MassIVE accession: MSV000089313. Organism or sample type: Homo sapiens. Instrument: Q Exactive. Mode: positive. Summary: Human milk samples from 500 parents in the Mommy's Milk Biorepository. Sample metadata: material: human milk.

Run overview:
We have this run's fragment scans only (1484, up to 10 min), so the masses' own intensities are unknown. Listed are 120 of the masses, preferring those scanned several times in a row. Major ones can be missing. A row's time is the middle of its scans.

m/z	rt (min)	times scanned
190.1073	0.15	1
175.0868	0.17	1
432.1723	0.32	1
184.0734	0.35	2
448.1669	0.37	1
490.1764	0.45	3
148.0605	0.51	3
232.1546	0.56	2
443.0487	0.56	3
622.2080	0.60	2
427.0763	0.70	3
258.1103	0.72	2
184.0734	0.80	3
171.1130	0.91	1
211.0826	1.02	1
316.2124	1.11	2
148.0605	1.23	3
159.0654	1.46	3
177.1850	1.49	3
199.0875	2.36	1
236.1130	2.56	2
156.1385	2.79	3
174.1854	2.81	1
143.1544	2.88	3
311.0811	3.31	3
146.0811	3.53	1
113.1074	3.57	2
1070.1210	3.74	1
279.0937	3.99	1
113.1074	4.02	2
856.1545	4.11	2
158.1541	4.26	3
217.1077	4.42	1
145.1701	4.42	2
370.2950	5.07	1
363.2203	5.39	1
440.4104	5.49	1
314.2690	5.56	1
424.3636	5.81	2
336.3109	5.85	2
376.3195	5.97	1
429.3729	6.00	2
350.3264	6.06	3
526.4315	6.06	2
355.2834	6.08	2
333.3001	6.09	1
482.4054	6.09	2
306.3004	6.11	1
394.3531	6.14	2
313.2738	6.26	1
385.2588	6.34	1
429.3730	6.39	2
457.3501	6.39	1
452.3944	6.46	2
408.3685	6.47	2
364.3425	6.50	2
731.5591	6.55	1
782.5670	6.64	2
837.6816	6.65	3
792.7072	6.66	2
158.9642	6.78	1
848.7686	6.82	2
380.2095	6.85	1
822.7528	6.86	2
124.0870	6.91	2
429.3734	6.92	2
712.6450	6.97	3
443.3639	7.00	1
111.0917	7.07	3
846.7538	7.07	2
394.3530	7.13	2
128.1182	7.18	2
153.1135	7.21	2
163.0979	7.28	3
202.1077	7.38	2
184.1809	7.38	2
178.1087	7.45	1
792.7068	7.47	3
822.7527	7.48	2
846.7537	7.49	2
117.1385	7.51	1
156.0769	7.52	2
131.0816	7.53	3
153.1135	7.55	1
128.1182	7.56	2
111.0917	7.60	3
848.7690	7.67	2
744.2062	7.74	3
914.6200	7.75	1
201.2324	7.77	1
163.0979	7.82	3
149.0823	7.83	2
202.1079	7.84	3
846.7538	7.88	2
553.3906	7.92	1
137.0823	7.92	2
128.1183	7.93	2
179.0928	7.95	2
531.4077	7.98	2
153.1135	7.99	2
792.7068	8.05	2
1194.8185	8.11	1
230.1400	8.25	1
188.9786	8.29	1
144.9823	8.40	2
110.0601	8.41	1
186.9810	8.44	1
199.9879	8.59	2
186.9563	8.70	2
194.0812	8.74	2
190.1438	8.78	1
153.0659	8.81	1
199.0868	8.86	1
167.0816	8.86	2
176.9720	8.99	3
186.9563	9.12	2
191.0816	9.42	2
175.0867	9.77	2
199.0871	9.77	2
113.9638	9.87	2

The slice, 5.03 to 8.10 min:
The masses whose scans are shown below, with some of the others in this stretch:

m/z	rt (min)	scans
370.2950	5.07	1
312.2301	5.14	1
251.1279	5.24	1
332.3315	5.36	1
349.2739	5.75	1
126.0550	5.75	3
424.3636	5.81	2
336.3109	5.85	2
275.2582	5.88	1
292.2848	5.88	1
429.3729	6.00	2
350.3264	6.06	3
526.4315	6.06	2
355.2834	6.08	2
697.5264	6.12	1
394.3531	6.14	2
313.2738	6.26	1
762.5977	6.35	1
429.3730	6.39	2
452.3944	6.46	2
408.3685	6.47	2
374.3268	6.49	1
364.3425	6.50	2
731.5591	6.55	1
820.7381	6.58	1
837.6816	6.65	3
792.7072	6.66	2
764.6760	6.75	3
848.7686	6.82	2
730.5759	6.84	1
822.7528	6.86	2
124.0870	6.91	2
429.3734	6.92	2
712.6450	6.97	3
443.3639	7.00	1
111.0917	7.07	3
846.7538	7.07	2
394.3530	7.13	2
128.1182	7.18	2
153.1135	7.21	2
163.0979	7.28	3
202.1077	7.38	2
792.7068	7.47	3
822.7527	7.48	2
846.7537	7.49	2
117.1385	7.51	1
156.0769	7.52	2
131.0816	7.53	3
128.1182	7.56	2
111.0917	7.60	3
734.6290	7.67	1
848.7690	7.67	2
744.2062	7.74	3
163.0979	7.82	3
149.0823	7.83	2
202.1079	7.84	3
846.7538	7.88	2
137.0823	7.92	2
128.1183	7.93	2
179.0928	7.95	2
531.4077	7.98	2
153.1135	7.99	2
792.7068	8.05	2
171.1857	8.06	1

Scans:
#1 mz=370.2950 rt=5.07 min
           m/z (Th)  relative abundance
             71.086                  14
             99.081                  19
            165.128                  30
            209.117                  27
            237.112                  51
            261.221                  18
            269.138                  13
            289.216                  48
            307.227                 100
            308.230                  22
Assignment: Ion formula probably C21H40NO4+. A better scan would help confirm this.
Peak assignments:
307.227 = C19H31O3+
289.216 = C19H29O2+
261.221 = C18H29O+
165.128 = C11H17O+
99.081 = C6H11O+
71.086 = C5H11+

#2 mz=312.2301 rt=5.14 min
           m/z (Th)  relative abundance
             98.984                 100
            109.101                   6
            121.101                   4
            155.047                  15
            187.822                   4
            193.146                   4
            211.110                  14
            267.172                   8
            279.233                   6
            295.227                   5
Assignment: Ion formula C16H35KNO2+; adduct and structure open. This ion alone may not settle the call.
Peak assignments:
267.172 = C14H28KO2+ loss of C2H7N
211.110 = C10H20KO2+
155.047 = C6H12KO2+
109.101 = C8H13+
98.984 = C2H4KO2+

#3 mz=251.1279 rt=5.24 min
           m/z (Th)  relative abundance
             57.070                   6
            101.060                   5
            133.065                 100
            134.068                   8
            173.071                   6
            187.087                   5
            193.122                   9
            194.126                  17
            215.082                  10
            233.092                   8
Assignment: Ion C14H19O4+, likely [M+H]+ of C14H18O4; structure open.
Peak assignments:
193.122 = C12H17O2+ loss of C2H2O2
133.065 = C9H9O+
101.060 = C5H9O2+
57.070 = C4H9+

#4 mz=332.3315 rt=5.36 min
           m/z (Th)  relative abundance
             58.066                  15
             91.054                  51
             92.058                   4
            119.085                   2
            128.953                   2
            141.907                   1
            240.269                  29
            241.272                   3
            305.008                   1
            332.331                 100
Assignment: Ion formula C23H42N+; adduct and structure open.
Peak assignments:
332.331 = C23H42N+ precursor
240.269 = C16H34N+ loss of C7H8
91.054 = C7H7+
58.066 = C3H8N+

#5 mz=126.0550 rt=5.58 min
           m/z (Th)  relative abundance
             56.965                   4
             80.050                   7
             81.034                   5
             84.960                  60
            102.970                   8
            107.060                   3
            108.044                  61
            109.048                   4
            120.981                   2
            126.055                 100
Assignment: Ion C6H8NO2+, likely [M+H]+ of C6H7NO2; structure open.

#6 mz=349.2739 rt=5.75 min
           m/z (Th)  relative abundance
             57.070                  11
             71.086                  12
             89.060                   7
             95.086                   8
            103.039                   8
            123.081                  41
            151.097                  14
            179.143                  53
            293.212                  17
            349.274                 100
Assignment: Ion formula C22H37O3+; adduct and structure open.
Peak assignments:
349.274 = C22H37O3+ precursor
293.212 = C18H29O3+ loss of C4H8
179.143 = C12H19O+
123.081 = C8H11O+
103.039 = C4H7O3+
95.086 = C7H11+
71.086 = C5H11+
57.070 = C4H9+

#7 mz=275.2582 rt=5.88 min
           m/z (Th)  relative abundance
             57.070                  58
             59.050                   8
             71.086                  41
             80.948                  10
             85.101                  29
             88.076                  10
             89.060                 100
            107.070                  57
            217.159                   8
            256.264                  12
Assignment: Likely 2-(2-dodecoxyethoxy)ethanol, CCCCCCCCCCCCOCCOCCO or a close isomer (C16H34O3, [M+H]+).
Peak assignments:
107.070 = C4H11O3+
85.101 = C6H13+
71.086 = C5H11+
59.050 = C3H7O+
57.070 = C4H9+

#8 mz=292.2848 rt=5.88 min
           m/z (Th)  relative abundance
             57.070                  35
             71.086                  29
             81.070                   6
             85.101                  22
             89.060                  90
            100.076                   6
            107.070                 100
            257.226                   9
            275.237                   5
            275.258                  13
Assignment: Comes out with scan 7, and the two masses fit one molecule, C16H34O3, as [M+H]+ there and [M+NH4]+ here. The ion is then C16H38NO3+.
Peak assignments:
275.258 = C16H35O3+ loss of NH3
107.070 = C4H11O3+
85.101 = C6H13+
81.070 = C6H9+
71.086 = C5H11+
57.070 = C4H9+

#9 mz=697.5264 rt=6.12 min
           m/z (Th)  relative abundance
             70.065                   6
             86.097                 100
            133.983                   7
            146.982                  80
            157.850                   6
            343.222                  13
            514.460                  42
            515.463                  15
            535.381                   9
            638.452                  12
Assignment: [M+Na]+ of SM 32:1;O2, C37H75N2O6P.
Peak assignments:
638.452 = C34H66NNaO6P+ loss of C3H9N
514.460 = C32H61NNaO2+
146.982 = C2H5NaO4P+
86.097 = C5H12N+
70.065 = C4H8N+

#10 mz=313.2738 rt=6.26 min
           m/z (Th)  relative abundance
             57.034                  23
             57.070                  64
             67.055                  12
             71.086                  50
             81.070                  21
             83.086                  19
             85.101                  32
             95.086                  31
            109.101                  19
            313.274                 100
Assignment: Ion formula C19H37O3+; adduct and structure open. Likely class: Glycerolipids.
Peak assignments:
313.274 = C19H37O3+ precursor
109.101 = C8H13+
95.086 = C7H11+
85.101 = C6H13+
83.086 = C6H11+
81.070 = C6H9+
71.086 = C5H11+
67.055 = C5H7+
57.070 = C4H9+
57.034 = C3H5O+

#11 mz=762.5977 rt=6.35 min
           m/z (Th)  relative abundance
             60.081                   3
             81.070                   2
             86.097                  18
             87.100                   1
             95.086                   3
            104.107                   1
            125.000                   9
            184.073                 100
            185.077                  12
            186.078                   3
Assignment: [M+H]+ of PC 34:0, C42H84NO8P.
Peak assignments:
184.073 = C5H15NO4P+
125.000 = C2H6O4P+
86.097 = C5H12N+

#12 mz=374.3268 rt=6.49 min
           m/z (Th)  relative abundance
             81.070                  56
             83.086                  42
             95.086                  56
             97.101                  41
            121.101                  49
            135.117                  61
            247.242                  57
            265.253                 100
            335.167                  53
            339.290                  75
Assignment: Ion formula C21H44NO4+; adduct and structure open.
Peak assignments:
339.290 = C21H39O3+ loss of H2O + NH3
265.253 = C18H33O+
247.242 = C18H31+
135.117 = C10H15+
121.101 = C9H13+
97.101 = C7H13+
95.086 = C7H11+
83.086 = C6H11+
81.070 = C6H9+

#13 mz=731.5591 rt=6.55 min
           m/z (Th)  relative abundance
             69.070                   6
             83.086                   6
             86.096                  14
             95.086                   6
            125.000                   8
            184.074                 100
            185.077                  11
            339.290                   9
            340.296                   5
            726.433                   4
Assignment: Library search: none. Formula: undetermined. By mass alone: 95.086 C7H11+, 86.096 C5H12N+, 83.086 C6H11+, 69.070 C5H9+.

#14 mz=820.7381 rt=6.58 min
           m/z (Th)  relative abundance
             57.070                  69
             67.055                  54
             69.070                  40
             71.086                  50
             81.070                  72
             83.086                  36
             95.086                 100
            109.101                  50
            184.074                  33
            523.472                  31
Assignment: Formula only (level 4): ion C51H98NO6+; adduct uncertain.
Peak assignments:
523.472 = C33H63O4+
109.101 = C8H13+
95.086 = C7H11+
83.086 = C6H11+
81.070 = C6H9+
71.086 = C5H11+
69.070 = C5H9+
67.055 = C5H7+
57.070 = C4H9+

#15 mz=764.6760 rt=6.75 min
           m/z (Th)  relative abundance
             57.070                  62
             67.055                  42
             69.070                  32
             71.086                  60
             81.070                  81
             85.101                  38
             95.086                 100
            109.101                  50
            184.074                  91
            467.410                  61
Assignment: Precursor ion composition C47H90NO6+; no structure assigned.
Peak assignments:
467.410 = C29H55O4+
109.101 = C8H13+
95.086 = C7H11+
85.101 = C6H13+
81.070 = C6H9+
71.086 = C5H11+
69.070 = C5H9+
67.055 = C5H7+
57.070 = C4H9+

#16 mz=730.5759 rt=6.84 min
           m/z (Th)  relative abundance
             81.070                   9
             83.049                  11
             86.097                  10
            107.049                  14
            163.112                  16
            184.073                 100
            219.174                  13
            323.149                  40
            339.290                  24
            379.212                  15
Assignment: Ion formula probably C41H81NO7P+.
Peak assignments:
339.290 = C21H39O3+
219.174 = C15H23O+
184.073 = C5H15NO4P+
163.112 = C11H15O+
107.049 = C7H7O+
86.097 = C5H12N+
83.049 = C5H7O+
81.070 = C6H9+

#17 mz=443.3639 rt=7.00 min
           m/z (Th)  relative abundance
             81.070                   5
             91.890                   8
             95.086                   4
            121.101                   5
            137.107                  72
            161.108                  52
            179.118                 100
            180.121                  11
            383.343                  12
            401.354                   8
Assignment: Ion C28H47N2O2+, likely [M+H]+ of C28H46N2O2; structure open.
Peak assignments:
401.354 = C26H45N2O+ loss of C2H2O
383.343 = C26H43N2+ loss of C2H4O2
179.118 = C10H15N2O+
161.108 = C10H13N2+
137.107 = C8H13N2+
121.101 = C9H13+
95.086 = C7H11+
81.070 = C6H9+

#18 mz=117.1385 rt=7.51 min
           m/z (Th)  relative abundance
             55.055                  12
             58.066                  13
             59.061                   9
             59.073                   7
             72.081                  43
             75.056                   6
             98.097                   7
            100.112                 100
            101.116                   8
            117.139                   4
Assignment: Ion C6H17N2+, likely [M+H]+ of C6H16N2; structure open. Likely class: Organonitrogen compounds.
Peak assignments:
117.139 = C6H17N2+ precursor
100.112 = C6H14N+ loss of NH3
72.081 = C4H10N+ loss of C2H7N
59.061 = C2H7N2+ loss of C4H10
58.066 = C3H8N+ loss of C3H9N
55.055 = C4H7+

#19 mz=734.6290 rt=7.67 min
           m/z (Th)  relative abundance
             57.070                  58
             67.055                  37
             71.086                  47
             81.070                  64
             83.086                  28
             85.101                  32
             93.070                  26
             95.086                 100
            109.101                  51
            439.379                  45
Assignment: Ion C45H84NO6+, likely [M+NH4]+ of C45H80O6; structure open.
Peak assignments:
439.379 = C27H51O4+
109.101 = C8H13+
95.086 = C7H11+
93.070 = C7H9+
85.101 = C6H13+
83.086 = C6H11+
81.070 = C6H9+
71.086 = C5H11+
67.055 = C5H7+
57.070 = C4H9+

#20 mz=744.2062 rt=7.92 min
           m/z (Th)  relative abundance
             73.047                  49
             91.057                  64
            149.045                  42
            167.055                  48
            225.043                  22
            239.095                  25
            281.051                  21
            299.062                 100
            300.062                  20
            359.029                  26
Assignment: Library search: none. Formula: undetermined. By mass alone: 149.045 C5H9O5+.

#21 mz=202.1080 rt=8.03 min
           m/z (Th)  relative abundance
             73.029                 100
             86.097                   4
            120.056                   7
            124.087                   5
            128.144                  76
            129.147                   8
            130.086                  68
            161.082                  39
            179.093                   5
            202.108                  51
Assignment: Ion formula C9H16NO4+; adduct and structure open.
Peak assignments:
202.108 = C9H16NO4+ precursor
130.086 = C6H12NO2+ loss of C3H4O2
86.097 = C5H12N+
73.029 = C3H5O2+

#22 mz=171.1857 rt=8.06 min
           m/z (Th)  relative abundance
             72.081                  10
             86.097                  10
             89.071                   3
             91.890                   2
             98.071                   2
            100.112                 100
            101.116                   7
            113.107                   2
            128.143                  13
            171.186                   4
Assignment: Ion C10H23N2+, likely [M+H]+ of C10H22N2; structure open.
Peak assignments:
171.186 = C10H23N2+ precursor
128.143 = C8H18N+ loss of C2H5N
100.112 = C6H14N+ loss of C4H9N
86.097 = C5H12N+ loss of C5H11N
72.081 = C4H10N+ loss of C6H13N

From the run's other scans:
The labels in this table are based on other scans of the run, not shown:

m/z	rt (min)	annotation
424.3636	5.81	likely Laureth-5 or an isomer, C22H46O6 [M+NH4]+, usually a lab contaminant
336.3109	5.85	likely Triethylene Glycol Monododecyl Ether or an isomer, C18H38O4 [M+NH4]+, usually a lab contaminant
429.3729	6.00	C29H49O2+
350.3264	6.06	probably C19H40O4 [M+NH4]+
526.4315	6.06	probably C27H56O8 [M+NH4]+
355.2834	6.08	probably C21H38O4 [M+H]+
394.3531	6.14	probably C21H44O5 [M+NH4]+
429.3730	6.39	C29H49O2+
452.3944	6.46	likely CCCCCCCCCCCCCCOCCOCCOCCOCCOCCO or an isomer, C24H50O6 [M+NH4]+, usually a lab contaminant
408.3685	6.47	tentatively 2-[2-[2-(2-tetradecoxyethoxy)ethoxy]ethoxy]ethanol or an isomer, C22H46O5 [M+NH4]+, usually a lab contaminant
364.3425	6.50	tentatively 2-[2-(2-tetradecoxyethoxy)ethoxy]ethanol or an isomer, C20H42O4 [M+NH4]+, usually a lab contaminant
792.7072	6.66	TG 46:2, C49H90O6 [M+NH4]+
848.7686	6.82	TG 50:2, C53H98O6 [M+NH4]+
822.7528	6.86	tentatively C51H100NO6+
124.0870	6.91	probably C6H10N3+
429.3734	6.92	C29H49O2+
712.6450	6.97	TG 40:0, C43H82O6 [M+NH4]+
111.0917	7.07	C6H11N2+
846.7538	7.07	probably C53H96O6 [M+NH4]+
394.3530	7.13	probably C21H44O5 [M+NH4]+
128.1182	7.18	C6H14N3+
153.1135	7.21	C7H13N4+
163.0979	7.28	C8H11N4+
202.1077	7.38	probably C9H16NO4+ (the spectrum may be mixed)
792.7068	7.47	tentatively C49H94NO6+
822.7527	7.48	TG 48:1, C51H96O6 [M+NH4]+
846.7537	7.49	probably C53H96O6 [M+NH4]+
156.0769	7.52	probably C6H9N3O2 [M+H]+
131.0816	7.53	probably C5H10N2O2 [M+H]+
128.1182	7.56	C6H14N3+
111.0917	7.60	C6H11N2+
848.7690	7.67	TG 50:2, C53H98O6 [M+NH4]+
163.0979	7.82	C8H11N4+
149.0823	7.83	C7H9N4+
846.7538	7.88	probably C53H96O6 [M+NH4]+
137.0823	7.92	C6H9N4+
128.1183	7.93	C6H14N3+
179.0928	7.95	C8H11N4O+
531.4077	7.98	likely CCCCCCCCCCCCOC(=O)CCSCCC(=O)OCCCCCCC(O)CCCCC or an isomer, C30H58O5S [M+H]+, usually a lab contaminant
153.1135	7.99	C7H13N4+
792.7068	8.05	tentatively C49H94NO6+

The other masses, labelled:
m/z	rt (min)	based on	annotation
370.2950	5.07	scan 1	tentatively C21H40NO4+
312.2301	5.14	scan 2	probably C16H35KNO2+
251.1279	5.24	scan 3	probably C14H18O4 [M+H]+
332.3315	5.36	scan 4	C23H42N+
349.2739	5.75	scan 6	C22H37O3+
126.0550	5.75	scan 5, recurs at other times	probably C6H7NO2 [M+H]+ (perhaps background, or a peak's tail)
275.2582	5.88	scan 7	likely 2-(2-dodecoxyethoxy)ethanol or an isomer, C16H34O3 [M+H]+, usually a lab contaminant
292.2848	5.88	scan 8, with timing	probably [M+NH4]+ of the molecule that gives 275.2582 (likely 2-(2-dodecoxyethoxy)ethanol or an isomer), usually a lab contaminant
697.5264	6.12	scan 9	SM 32:1;O2, C37H75N2O6P [M+Na]+
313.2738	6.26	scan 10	C19H37O3+
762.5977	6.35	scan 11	PC 34:0, C42H84NO8P [M+H]+
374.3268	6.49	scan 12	C21H44NO4+
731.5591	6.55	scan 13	unlabelled
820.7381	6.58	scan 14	C51H98NO6+
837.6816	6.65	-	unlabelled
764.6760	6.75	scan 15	C47H90NO6+
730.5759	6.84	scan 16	tentatively C41H81NO7P+
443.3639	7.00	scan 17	probably C28H46N2O2 [M+H]+
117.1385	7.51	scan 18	probably C6H16N2 [M+H]+
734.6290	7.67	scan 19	probably C45H80O6 [M+NH4]+
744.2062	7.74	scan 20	unlabelled
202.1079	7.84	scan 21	C9H16NO4+
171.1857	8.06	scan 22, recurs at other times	probably C10H22N2 [M+H]+ (perhaps background, or a peak's tail)

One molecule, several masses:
- At 5.88 min, 2 masses probably come from one molecule, likely 2-(2-dodecoxyethoxy)ethanol or an isomer (C16H34O3), usually a lab contaminant: 275.2582 [M+H]+ and 292.2848 [M+NH4]+.